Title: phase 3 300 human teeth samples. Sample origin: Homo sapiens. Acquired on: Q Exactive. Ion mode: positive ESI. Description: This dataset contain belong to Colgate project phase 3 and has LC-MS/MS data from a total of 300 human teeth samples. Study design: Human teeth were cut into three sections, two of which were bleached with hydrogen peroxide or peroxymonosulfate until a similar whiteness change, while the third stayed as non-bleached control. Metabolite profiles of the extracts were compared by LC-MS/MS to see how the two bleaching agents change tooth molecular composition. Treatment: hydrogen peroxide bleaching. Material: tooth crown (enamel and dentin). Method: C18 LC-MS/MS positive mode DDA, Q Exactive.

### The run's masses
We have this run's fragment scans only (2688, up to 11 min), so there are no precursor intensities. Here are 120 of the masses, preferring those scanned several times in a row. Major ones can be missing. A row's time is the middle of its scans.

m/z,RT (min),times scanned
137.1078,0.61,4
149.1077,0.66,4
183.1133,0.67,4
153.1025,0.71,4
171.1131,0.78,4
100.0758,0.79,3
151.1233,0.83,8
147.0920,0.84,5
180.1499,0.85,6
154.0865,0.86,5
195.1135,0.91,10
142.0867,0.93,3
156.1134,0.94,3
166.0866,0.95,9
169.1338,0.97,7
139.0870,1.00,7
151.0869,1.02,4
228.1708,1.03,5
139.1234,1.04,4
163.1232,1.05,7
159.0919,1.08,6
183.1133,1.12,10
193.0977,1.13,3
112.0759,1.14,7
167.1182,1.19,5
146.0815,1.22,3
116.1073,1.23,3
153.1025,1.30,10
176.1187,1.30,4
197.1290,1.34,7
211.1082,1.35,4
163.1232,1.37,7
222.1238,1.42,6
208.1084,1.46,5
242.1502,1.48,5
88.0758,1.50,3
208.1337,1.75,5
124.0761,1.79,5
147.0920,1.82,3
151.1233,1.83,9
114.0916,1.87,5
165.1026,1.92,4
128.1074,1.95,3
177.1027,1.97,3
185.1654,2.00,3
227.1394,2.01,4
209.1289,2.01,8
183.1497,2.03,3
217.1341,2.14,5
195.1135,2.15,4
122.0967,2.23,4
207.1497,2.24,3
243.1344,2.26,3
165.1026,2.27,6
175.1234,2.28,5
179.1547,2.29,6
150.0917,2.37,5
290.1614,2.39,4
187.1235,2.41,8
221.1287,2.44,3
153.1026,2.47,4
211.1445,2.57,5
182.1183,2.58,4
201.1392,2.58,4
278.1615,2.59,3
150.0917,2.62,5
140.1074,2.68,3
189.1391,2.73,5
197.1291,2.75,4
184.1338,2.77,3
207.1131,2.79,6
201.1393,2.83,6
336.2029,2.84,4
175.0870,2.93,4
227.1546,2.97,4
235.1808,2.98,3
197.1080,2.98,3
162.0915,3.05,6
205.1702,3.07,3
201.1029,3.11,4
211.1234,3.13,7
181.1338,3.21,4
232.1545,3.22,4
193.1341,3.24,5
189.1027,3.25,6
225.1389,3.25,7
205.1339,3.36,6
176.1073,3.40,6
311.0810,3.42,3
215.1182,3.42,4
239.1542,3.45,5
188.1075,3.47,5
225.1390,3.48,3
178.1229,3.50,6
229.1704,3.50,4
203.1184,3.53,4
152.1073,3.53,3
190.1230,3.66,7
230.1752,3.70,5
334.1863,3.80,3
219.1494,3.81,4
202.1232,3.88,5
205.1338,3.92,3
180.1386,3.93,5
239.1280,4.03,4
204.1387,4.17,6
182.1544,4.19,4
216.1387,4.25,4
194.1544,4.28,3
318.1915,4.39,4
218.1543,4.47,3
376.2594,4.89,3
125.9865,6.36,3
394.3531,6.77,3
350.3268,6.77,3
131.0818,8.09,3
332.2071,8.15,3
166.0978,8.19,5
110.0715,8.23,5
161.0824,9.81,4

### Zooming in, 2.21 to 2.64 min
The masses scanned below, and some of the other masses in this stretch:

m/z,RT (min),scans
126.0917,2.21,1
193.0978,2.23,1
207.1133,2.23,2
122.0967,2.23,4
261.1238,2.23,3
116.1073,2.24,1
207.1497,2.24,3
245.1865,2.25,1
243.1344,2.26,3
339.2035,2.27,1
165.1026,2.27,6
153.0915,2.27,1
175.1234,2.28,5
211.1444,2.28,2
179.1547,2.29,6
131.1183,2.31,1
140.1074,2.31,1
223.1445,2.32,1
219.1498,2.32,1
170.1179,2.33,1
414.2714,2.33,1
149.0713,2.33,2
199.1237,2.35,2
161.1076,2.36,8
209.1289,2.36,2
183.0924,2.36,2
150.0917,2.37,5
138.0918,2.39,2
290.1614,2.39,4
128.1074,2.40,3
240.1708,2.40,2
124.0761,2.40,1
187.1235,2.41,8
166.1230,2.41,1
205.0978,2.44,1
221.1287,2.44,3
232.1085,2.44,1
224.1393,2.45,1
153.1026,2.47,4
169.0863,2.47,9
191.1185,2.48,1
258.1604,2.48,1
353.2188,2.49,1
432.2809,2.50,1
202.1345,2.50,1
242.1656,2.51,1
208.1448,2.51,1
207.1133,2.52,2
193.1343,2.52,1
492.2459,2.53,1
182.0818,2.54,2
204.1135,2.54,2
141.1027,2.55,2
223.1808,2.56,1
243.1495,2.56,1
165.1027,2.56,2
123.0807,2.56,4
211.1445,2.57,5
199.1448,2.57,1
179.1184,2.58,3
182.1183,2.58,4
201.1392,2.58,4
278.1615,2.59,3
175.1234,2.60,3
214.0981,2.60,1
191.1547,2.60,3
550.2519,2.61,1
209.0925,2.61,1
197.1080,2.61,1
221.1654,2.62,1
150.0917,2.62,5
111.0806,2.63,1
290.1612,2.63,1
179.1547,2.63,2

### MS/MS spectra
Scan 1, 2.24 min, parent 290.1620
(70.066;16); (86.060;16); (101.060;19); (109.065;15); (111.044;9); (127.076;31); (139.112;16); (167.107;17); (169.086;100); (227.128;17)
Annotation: Low-mass fragments fit 139.112 C9H15O+, 127.076 C7H11O2+, 111.044 C6H7O2+, 109.065 C7H9O+, 101.060 C5H9O2+, 86.060 C4H8NO+, 70.066 C4H8N+. Commonly read as 70.066 (proline immonium), though other structures fit. No confident formula. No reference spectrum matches.

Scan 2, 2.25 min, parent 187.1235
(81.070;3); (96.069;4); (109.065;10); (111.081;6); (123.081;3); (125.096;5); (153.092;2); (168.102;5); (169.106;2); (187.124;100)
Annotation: Best ion formula, uncertain: C12H15N2+. Another ion of the same compound would help confirm this.

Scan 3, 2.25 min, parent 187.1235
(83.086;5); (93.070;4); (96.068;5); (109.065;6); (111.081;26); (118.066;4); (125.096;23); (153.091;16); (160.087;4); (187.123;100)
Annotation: Low-mass fragments fit 118.066 C8H8N+, 93.070 C7H9+, 83.086 C6H11+. No confident formula. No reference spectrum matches.

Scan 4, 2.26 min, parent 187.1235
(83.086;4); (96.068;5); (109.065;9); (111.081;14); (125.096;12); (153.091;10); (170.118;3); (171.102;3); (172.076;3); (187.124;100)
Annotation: Low-mass fragments fit 83.086 C6H11+. No confident formula. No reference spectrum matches.

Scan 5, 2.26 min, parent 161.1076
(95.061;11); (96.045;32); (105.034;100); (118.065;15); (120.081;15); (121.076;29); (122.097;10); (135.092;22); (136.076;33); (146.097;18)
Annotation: Best ion formula, uncertain: C10H13N2+. A better scan would help confirm this. Some main peaks are unassigned, so the spectrum may be mixed.

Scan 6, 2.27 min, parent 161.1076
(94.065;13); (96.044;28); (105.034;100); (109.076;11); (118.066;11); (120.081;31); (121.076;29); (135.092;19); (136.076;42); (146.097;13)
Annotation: Best ion formula, uncertain: C10H13N2+. A better scan would help confirm this. Some main peaks are unassigned, so the spectrum may be mixed.

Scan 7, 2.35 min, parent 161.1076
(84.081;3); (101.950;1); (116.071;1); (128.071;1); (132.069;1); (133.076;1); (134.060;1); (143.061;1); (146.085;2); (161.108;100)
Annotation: Ion C10H13N2+, likely [M+H]+ of C10H12N2; structure open.
Ranked candidates for C10H13N2 [M]+:
CCc1c2cccn2cc[n+]1C 0.10
2-ethyl-1-methylpyrrolo[1,2-a]pyrazin-2-ium, CC[n+]1ccn2cccc2c1C 0.06
something else 0.84
Peak formulas, by exact mass:
84.081: C5H10N+ (C5H3N lost)
132.069: C8H8N2+•
133.076: C8H9N2+ (C2H4 lost)
146.085: C9H10N2+•
161.108: C10H13N2+ precursor

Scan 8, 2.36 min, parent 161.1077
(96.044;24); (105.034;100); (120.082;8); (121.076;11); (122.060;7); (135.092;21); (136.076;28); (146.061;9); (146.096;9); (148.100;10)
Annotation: Ion formula C10H13N2+; adduct and structure open. Another ion of the same compound would help confirm this. Some main peaks are unassigned, so the spectrum may be mixed.

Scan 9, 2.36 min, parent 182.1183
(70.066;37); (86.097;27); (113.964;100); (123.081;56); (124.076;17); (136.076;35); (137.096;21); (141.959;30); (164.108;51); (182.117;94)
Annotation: Ion C10H16NO2+, likely [M+H]+ of C10H15NO2; structure open.
Peak formulas, by exact mass:
70.066: C4H8N+ (C6H8O2 lost)
86.097: C5H12N+ (C5H4O2 lost)
123.081: C8H11O+ (C2H5NO lost)
124.076: C7H10NO+ (C3H6O lost)
136.076: C8H10NO+ (C2H6O lost)
137.096: C9H13O+ (CH3NO lost)
164.108: C10H14NO+ (H2O lost)
182.117: C10H16NO2+ precursor

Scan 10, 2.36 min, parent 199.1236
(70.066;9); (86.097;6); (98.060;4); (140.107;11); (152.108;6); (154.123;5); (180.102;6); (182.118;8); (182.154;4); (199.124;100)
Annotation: Best ion formula, uncertain: C13H15N2+. Another ion of the same compound would help confirm this.

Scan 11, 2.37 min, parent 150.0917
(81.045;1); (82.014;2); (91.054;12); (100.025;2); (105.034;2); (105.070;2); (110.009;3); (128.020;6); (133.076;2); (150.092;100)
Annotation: Ion formula C9H12NO+; adduct and structure open.

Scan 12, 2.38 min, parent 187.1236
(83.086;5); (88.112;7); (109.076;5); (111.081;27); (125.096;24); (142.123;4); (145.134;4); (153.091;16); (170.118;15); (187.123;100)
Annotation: Best ion formula, uncertain: C12H15N2+. The call may need more than this one scan.

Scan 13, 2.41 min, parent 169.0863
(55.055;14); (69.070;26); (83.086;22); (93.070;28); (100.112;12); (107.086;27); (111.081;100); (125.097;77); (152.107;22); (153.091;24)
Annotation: Neutral losses: CO2 to 125.097, C3H2O3 to 83.086. Low-mass fragments fit 125.097 C8H13O+, 111.081 C7H11O+, 107.086 C8H11+, 93.070 C7H9+, 83.086 C6H11+, 69.070 C5H9+, 55.055 C4H7+. No confident formula. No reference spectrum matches.

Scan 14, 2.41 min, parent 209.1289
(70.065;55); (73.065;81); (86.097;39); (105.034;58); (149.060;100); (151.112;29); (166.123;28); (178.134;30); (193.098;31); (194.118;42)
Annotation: Best ion formula, uncertain: C11H17N2O2+. A better scan would help confirm this.
Peak formulas, by exact mass:
70.065: C4H8N+ (C7H9NO2 lost)
73.065: C4H9O+ (C7H8N2O lost)
86.097: C5H12N+ (C6H5NO2 lost)
105.034: C7H5O+ (C4H12N2O lost)
149.060: C9H9O2+ (C2H8N2 lost)
151.112: C10H15O+ (CH2N2O lost)
166.123: C10H16NO+ (HNCO lost)
193.098: C10H13N2O2+ (CH4 lost)

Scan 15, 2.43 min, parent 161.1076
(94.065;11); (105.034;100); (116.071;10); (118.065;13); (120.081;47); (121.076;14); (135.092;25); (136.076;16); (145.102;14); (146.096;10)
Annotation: Best ion formula, uncertain: C10H13N2+. A better scan would help confirm this. Some main peaks are unassigned, so the spectrum may be mixed.

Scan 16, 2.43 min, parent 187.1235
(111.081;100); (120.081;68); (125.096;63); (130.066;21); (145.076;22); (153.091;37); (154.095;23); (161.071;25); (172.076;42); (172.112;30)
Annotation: Neutral losses: C3H6 to 145.076. Low-mass fragments fit 172.112 C12H14N+, 145.076 C9H9N2+, 130.066 C9H8N+, 120.081 C8H10N+. Commonly read as 130.066 (indole methylene), 120.081 (phenylalanine immonium), though other structures fit. No confident formula. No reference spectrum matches.

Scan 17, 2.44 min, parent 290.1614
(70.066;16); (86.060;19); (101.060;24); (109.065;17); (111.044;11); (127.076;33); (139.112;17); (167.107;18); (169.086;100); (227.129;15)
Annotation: Ion C13H24NO6+, likely [M+NH4]+ of C13H20O6; structure open.
Ranked candidates for C13H20O6 [M+NH4]+:
6,8-dioxotridecanedioic acid, O=C(O)CCCCC(=O)CC(=O)CCCCC(=O)O 0.05
CCC1CC(=O)OC(C)CC(=O)OC(C)CC(=O)O1 0.03
CC(C)(CC(=O)CC(=O)CC(C)(C)C(=O)O)C(=O)O (in silico) 0.03
something else 0.89
Peak formulas, by exact mass:
101.060: C5H9O2+ (C8H15NO4 lost)
109.065: C7H9O+ (C6H15NO5 lost)
111.044: C6H7O2+ (C7H17NO4 lost)
127.076: C7H11O2+ (C6H13NO4 lost)
139.112: C9H15O+ (C4H9NO5 lost)
167.107: C10H15O2+ (C3H9NO4 lost)
169.086: C9H13O3+ (C4H11NO3 lost)
227.129: C12H19O4+ (CH5NO2 lost)

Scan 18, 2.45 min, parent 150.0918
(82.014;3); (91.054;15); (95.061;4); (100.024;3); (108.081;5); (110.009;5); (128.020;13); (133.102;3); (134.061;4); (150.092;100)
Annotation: Best ion formula, uncertain: C9H12NO+.

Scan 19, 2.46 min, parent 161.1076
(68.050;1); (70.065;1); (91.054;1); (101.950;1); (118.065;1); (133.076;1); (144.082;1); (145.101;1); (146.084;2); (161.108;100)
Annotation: Best ion formula, uncertain: C10H13N2+.
Peak formulas, by exact mass:
68.050: C4H6N+ (C6H7N lost)
70.065: C4H8N+ (C6H5N lost)
91.054: C7H7+ (C3H6N2 lost)
118.065: C8H8N+ (C2H5N lost)
133.076: C8H9N2+ (C2H4 lost)
144.082: C10H10N+ (NH3 lost)
146.084: C9H10N2+•
161.108: C10H13N2+ precursor

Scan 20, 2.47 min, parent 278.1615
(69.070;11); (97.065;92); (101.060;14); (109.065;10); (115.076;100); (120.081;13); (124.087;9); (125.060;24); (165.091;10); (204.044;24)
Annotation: Low-mass fragments fit 124.087 C6H10N3+, 120.081 C8H10N+, 115.076 C6H11O2+, 101.060 C5H9O2+, 97.065 C6H9O+, 69.070 C5H9+. Ranked ion formulas (unconfirmed): C13H20N5O2+, score 0.31. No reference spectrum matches.

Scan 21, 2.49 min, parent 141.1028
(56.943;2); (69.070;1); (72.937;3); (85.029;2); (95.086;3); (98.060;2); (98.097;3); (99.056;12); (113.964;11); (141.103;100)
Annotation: Ion C7H13N2O+, likely [M+H]+ of C7H12N2O; structure open.

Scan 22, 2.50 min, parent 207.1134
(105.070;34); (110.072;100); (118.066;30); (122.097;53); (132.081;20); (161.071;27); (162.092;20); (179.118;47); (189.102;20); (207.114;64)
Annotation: Ion C11H15N2O2+, likely [M+H]+ of C11H14N2O2; structure open.
Peak formulas, by exact mass:
105.070: C8H9+ (C3H6N2O2 lost)
118.066: C8H8N+ (C3H7NO2 lost)
122.097: C8H12N+ (C3H3NO2 lost)
132.081: C9H10N+ (C2H5NO2 lost)
161.071: C9H9N2O+ (C2H6O lost)
162.092: C10H12NO+ (CH3NO lost)
179.118: C10H15N2O+ (CO lost)
189.102: C11H13N2O+ (H2O lost)
207.114: C11H15N2O2+ precursor

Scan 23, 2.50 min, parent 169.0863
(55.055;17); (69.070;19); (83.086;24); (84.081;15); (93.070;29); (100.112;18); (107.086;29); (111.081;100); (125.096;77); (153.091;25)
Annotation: Neutral losses: CO2 to 125.096, C3H2O3 to 83.086. Low-mass fragments fit 125.096 C8H13O+, 111.081 C7H11O+, 107.086 C8H11+, 93.070 C7H9+, 83.086 C6H11+, 69.070 C5H9+, 55.055 C4H7+. No confident formula. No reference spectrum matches.

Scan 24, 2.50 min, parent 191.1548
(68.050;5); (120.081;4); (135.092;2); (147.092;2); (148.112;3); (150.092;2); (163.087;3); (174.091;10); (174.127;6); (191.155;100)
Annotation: Best ion formula, uncertain: C12H19N2+.
Peak formulas, by exact mass:
68.050: C4H6N+ (C8H13N lost)
120.081: C8H10N+ (C4H9N lost)
135.092: C8H11N2+ (C4H8 lost)
147.092: C9H11N2+ (C3H8 lost)
148.112: C10H14N+ (C2H5N lost)
174.127: C12H16N+ (NH3 lost)
191.155: C12H19N2+ precursor

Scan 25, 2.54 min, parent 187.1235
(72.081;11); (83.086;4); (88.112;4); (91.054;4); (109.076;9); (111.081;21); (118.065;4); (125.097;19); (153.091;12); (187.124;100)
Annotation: Best ion formula, uncertain: C12H15N2+. The call may need more than this one scan.

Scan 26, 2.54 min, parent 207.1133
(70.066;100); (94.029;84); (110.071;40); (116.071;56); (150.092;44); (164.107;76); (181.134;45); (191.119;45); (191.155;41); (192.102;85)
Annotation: Best ion formula, uncertain: C11H15N2O2+.
Peak formulas, by exact mass:
70.066: C4H8N+ (C7H7NO2 lost)
94.029: C5H4NO+ (C6H11NO lost)
116.071: C5H10NO2+ (C6H5N lost)
150.092: C9H12NO+ (C2H3NO lost)
164.107: C10H14NO+ (HNCO lost)

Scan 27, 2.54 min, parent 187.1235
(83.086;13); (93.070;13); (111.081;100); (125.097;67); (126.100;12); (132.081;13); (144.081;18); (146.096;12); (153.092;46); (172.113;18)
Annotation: Low-mass fragments fit 172.113 C12H14N+, 146.096 C10H12N+, 144.081 C10H10N+, 132.081 C9H10N+, 93.070 C7H9+, 83.086 C6H11+. No confident formula. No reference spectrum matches.

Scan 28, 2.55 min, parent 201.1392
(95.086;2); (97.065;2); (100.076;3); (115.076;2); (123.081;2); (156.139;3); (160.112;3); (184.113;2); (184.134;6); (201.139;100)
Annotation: Best ion formula, uncertain: C13H17N2+. A better scan would help confirm this.

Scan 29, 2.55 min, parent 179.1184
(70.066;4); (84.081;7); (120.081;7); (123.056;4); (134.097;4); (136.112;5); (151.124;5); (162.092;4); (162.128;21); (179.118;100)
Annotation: Ion formula C10H15N2O+; adduct and structure open.
Peak formulas, by exact mass:
70.066: C4H8N+ (C6H7NO lost)
84.081: C5H10N+ (C5H5NO lost)
120.081: C8H10N+ (C2H5NO lost)
123.056: C6H7N2O+ (C4H8 lost)
134.097: C9H12N+ (CH3NO lost)
136.112: C9H14N+ (HNCO lost)
151.124: C9H15N2+ (CO lost)
162.092: C10H12NO+ (NH3 lost)
179.118: C10H15N2O+ precursor

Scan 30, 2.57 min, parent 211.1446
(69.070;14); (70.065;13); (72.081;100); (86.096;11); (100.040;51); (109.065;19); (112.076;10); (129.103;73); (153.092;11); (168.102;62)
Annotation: Ion C11H19N2O2+, likely [M+H]+ of C11H18N2O2; structure open.
Peak formulas, by exact mass:
69.070: C5H9+ (C6H10N2O2 lost)
70.065: C4H8N+ (C7H11NO2 lost)
72.081: C4H10N+ (C7H9NO2 lost)
86.096: C5H12N+ (C6H7NO2 lost)
100.040: C4H6NO2+ (C7H13N lost)
109.065: C7H9O+ (C4H10N2O lost)
112.076: C6H10NO+ (C5H9NO lost)
129.103: C6H13N2O+ (C5H6O lost)
153.092: C9H13O2+ (C2H6N2 lost)
168.102: C9H14NO2+ (C2H5N lost)

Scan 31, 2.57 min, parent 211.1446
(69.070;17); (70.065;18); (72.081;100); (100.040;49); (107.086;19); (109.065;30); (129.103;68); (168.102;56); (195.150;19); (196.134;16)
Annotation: Ion C11H19N2O2+, likely [M+H]+ of C11H18N2O2; structure open.
Peak formulas, by exact mass:
69.070: C5H9+ (C6H10N2O2 lost)
70.065: C4H8N+ (C7H11NO2 lost)
72.081: C4H10N+ (C7H9NO2 lost)
100.040: C4H6NO2+ (C7H13N lost)
107.086: C8H11+ (C3H8N2O2 lost)
109.065: C7H9O+ (C4H10N2O lost)
129.103: C6H13N2O+ (C5H6O lost)
168.102: C9H14NO2+ (C2H5N lost)

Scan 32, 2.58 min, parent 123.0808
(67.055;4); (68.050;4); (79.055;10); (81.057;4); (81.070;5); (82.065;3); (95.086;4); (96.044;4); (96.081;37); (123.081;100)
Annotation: Ion C8H11O+, likely [M+H]+ of C8H10O; structure open.

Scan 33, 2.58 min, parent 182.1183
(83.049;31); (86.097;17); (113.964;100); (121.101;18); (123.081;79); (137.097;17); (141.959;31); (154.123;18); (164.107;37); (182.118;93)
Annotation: Ion C10H16NO2+, likely [M+H]+ of C10H15NO2; structure open.
Peak formulas, by exact mass:
83.049: C5H7O+ (C5H9NO lost)
86.097: C5H12N+ (C5H4O2 lost)
121.101: C9H13+ (CH3NO2 lost)
123.081: C8H11O+ (C2H5NO lost)
137.097: C9H13O+ (CH3NO lost)
154.123: C9H16NO+ (CO lost)
164.107: C10H14NO+ (H2O lost)
182.118: C10H16NO2+ precursor

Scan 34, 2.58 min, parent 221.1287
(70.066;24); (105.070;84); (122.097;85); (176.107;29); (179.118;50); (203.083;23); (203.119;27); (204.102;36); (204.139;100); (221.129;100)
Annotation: Ion C12H17N2O2+, likely [M+H]+ of C12H16N2O2; structure open.
Peak formulas, by exact mass:
70.066: C4H8N+ (C8H9NO2 lost)
105.070: C8H9+ (C4H8N2O2 lost)
122.097: C8H12N+ (C4H5NO2 lost)
176.107: C11H14NO+ (CH3NO lost)
179.118: C10H15N2O+ (C2H2O lost)
203.119: C12H15N2O+ (H2O lost)
204.102: C12H14NO2+ (NH3 lost)
221.129: C12H17N2O2+ precursor

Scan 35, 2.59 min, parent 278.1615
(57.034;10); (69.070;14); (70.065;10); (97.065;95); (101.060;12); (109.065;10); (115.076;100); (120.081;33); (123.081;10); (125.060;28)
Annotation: Best ion formula, uncertain: C12H24NO6+. A better scan would help confirm this.
Peak formulas, by exact mass:
57.034: C3H5O+
69.070: C5H9+
97.065: C6H9O+ (C6H15NO5 lost)
101.060: C5H9O2+ (C7H15NO4 lost)
109.065: C7H9O+
115.076: C6H11O2+ (C6H13NO4 lost)
123.081: C8H11O+
125.060: C7H9O2+

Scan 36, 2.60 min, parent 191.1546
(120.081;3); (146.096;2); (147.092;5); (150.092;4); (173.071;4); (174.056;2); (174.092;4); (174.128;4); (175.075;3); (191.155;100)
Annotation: Best ion formula, uncertain: C12H19N2+. A better scan would help confirm this.

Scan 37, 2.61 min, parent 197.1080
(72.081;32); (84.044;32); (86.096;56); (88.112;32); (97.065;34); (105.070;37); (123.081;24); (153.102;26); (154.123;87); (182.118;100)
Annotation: Low-mass fragments fit 105.070 C8H9+, 72.081 C4H10N+. No confident formula. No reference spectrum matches.

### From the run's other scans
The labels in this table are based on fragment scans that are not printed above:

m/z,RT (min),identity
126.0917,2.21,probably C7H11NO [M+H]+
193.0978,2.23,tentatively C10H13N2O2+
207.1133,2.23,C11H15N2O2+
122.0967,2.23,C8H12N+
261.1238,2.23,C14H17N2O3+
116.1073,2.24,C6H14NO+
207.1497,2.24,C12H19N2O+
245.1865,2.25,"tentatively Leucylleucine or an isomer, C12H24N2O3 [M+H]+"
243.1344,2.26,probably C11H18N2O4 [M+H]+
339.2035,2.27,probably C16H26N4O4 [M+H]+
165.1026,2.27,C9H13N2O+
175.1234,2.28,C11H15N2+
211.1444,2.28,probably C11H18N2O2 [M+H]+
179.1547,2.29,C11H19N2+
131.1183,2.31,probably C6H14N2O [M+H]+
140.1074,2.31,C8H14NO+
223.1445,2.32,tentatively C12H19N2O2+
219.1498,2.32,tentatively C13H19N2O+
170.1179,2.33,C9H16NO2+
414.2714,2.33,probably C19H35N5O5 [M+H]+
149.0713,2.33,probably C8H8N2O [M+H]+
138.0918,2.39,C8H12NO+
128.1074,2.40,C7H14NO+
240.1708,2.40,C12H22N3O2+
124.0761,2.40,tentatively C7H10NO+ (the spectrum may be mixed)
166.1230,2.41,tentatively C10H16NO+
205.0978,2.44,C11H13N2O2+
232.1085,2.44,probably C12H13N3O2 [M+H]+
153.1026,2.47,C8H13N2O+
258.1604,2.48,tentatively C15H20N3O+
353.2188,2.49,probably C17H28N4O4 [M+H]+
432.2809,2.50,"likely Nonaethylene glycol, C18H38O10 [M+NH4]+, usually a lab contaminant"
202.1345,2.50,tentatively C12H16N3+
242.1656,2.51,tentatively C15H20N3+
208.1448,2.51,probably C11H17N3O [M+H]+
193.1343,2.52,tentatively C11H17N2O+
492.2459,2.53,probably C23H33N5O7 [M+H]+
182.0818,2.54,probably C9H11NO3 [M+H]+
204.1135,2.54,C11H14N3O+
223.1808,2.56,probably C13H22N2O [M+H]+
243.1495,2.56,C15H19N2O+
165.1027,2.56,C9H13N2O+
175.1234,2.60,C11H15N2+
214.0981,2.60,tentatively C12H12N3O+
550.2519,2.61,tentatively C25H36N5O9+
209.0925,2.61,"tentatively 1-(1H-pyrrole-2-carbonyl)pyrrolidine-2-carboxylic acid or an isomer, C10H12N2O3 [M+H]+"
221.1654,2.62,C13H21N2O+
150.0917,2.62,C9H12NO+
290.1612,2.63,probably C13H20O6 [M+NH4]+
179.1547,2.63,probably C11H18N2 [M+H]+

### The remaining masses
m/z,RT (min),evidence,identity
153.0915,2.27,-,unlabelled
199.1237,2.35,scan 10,tentatively C13H15N2+
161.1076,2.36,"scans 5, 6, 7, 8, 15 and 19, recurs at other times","probably C10H12N2 [M+H]+ (perhaps background, or a peak's tail)"
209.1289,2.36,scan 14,tentatively C11H17N2O2+
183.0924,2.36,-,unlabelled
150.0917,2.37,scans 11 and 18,probably C9H12NO+
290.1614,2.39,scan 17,probably C13H20O6 [M+NH4]+
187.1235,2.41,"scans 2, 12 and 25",tentatively C12H15N2+
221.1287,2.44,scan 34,probably C12H16N2O2 [M+H]+
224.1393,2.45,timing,probably [M+NH4]+ of the molecule that gives 207.1133 (C11H14N2O2)
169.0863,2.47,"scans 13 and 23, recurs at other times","unlabelled (perhaps background, or a peak's tail)"
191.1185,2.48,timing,probably [M+H-NH3]+ of the molecule that gives 208.1448 (C11H17N3O)
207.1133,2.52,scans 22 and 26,probably C11H14N2O2 [M+H]+
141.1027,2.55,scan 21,probably C7H12N2O [M+H]+
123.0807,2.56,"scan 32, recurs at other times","probably C8H10O [M+H]+ (perhaps background, or a peak's tail)"
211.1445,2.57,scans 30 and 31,probably C11H18N2O2 [M+H]+
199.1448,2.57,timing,probably [M+NH4]+ of the molecule that gives 182.1183 (C10H15NO2)
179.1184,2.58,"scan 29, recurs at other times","C10H15N2O+ (perhaps background, or a peak's tail)"
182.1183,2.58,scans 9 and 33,probably C10H15NO2 [M+H]+
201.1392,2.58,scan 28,tentatively C13H17N2+
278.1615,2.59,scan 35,tentatively C12H24NO6+
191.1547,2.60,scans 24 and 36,tentatively C12H19N2+
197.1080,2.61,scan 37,unlabelled
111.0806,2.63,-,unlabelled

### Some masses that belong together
- At 2.51 min, 2 masses probably come from one molecule, C11H17N3O: 208.1448 [M+H]+ and 191.1185 [M+H-NH3]+.
- At 2.52 min, 2 masses probably come from one molecule, C11H14N2O2: 207.1133 [M+H]+ and 224.1393 [M+NH4]+.
- At 2.58 min, 2 masses probably come from one molecule, C10H15NO2: 182.1183 [M+H]+ and 199.1448 [M+NH4]+.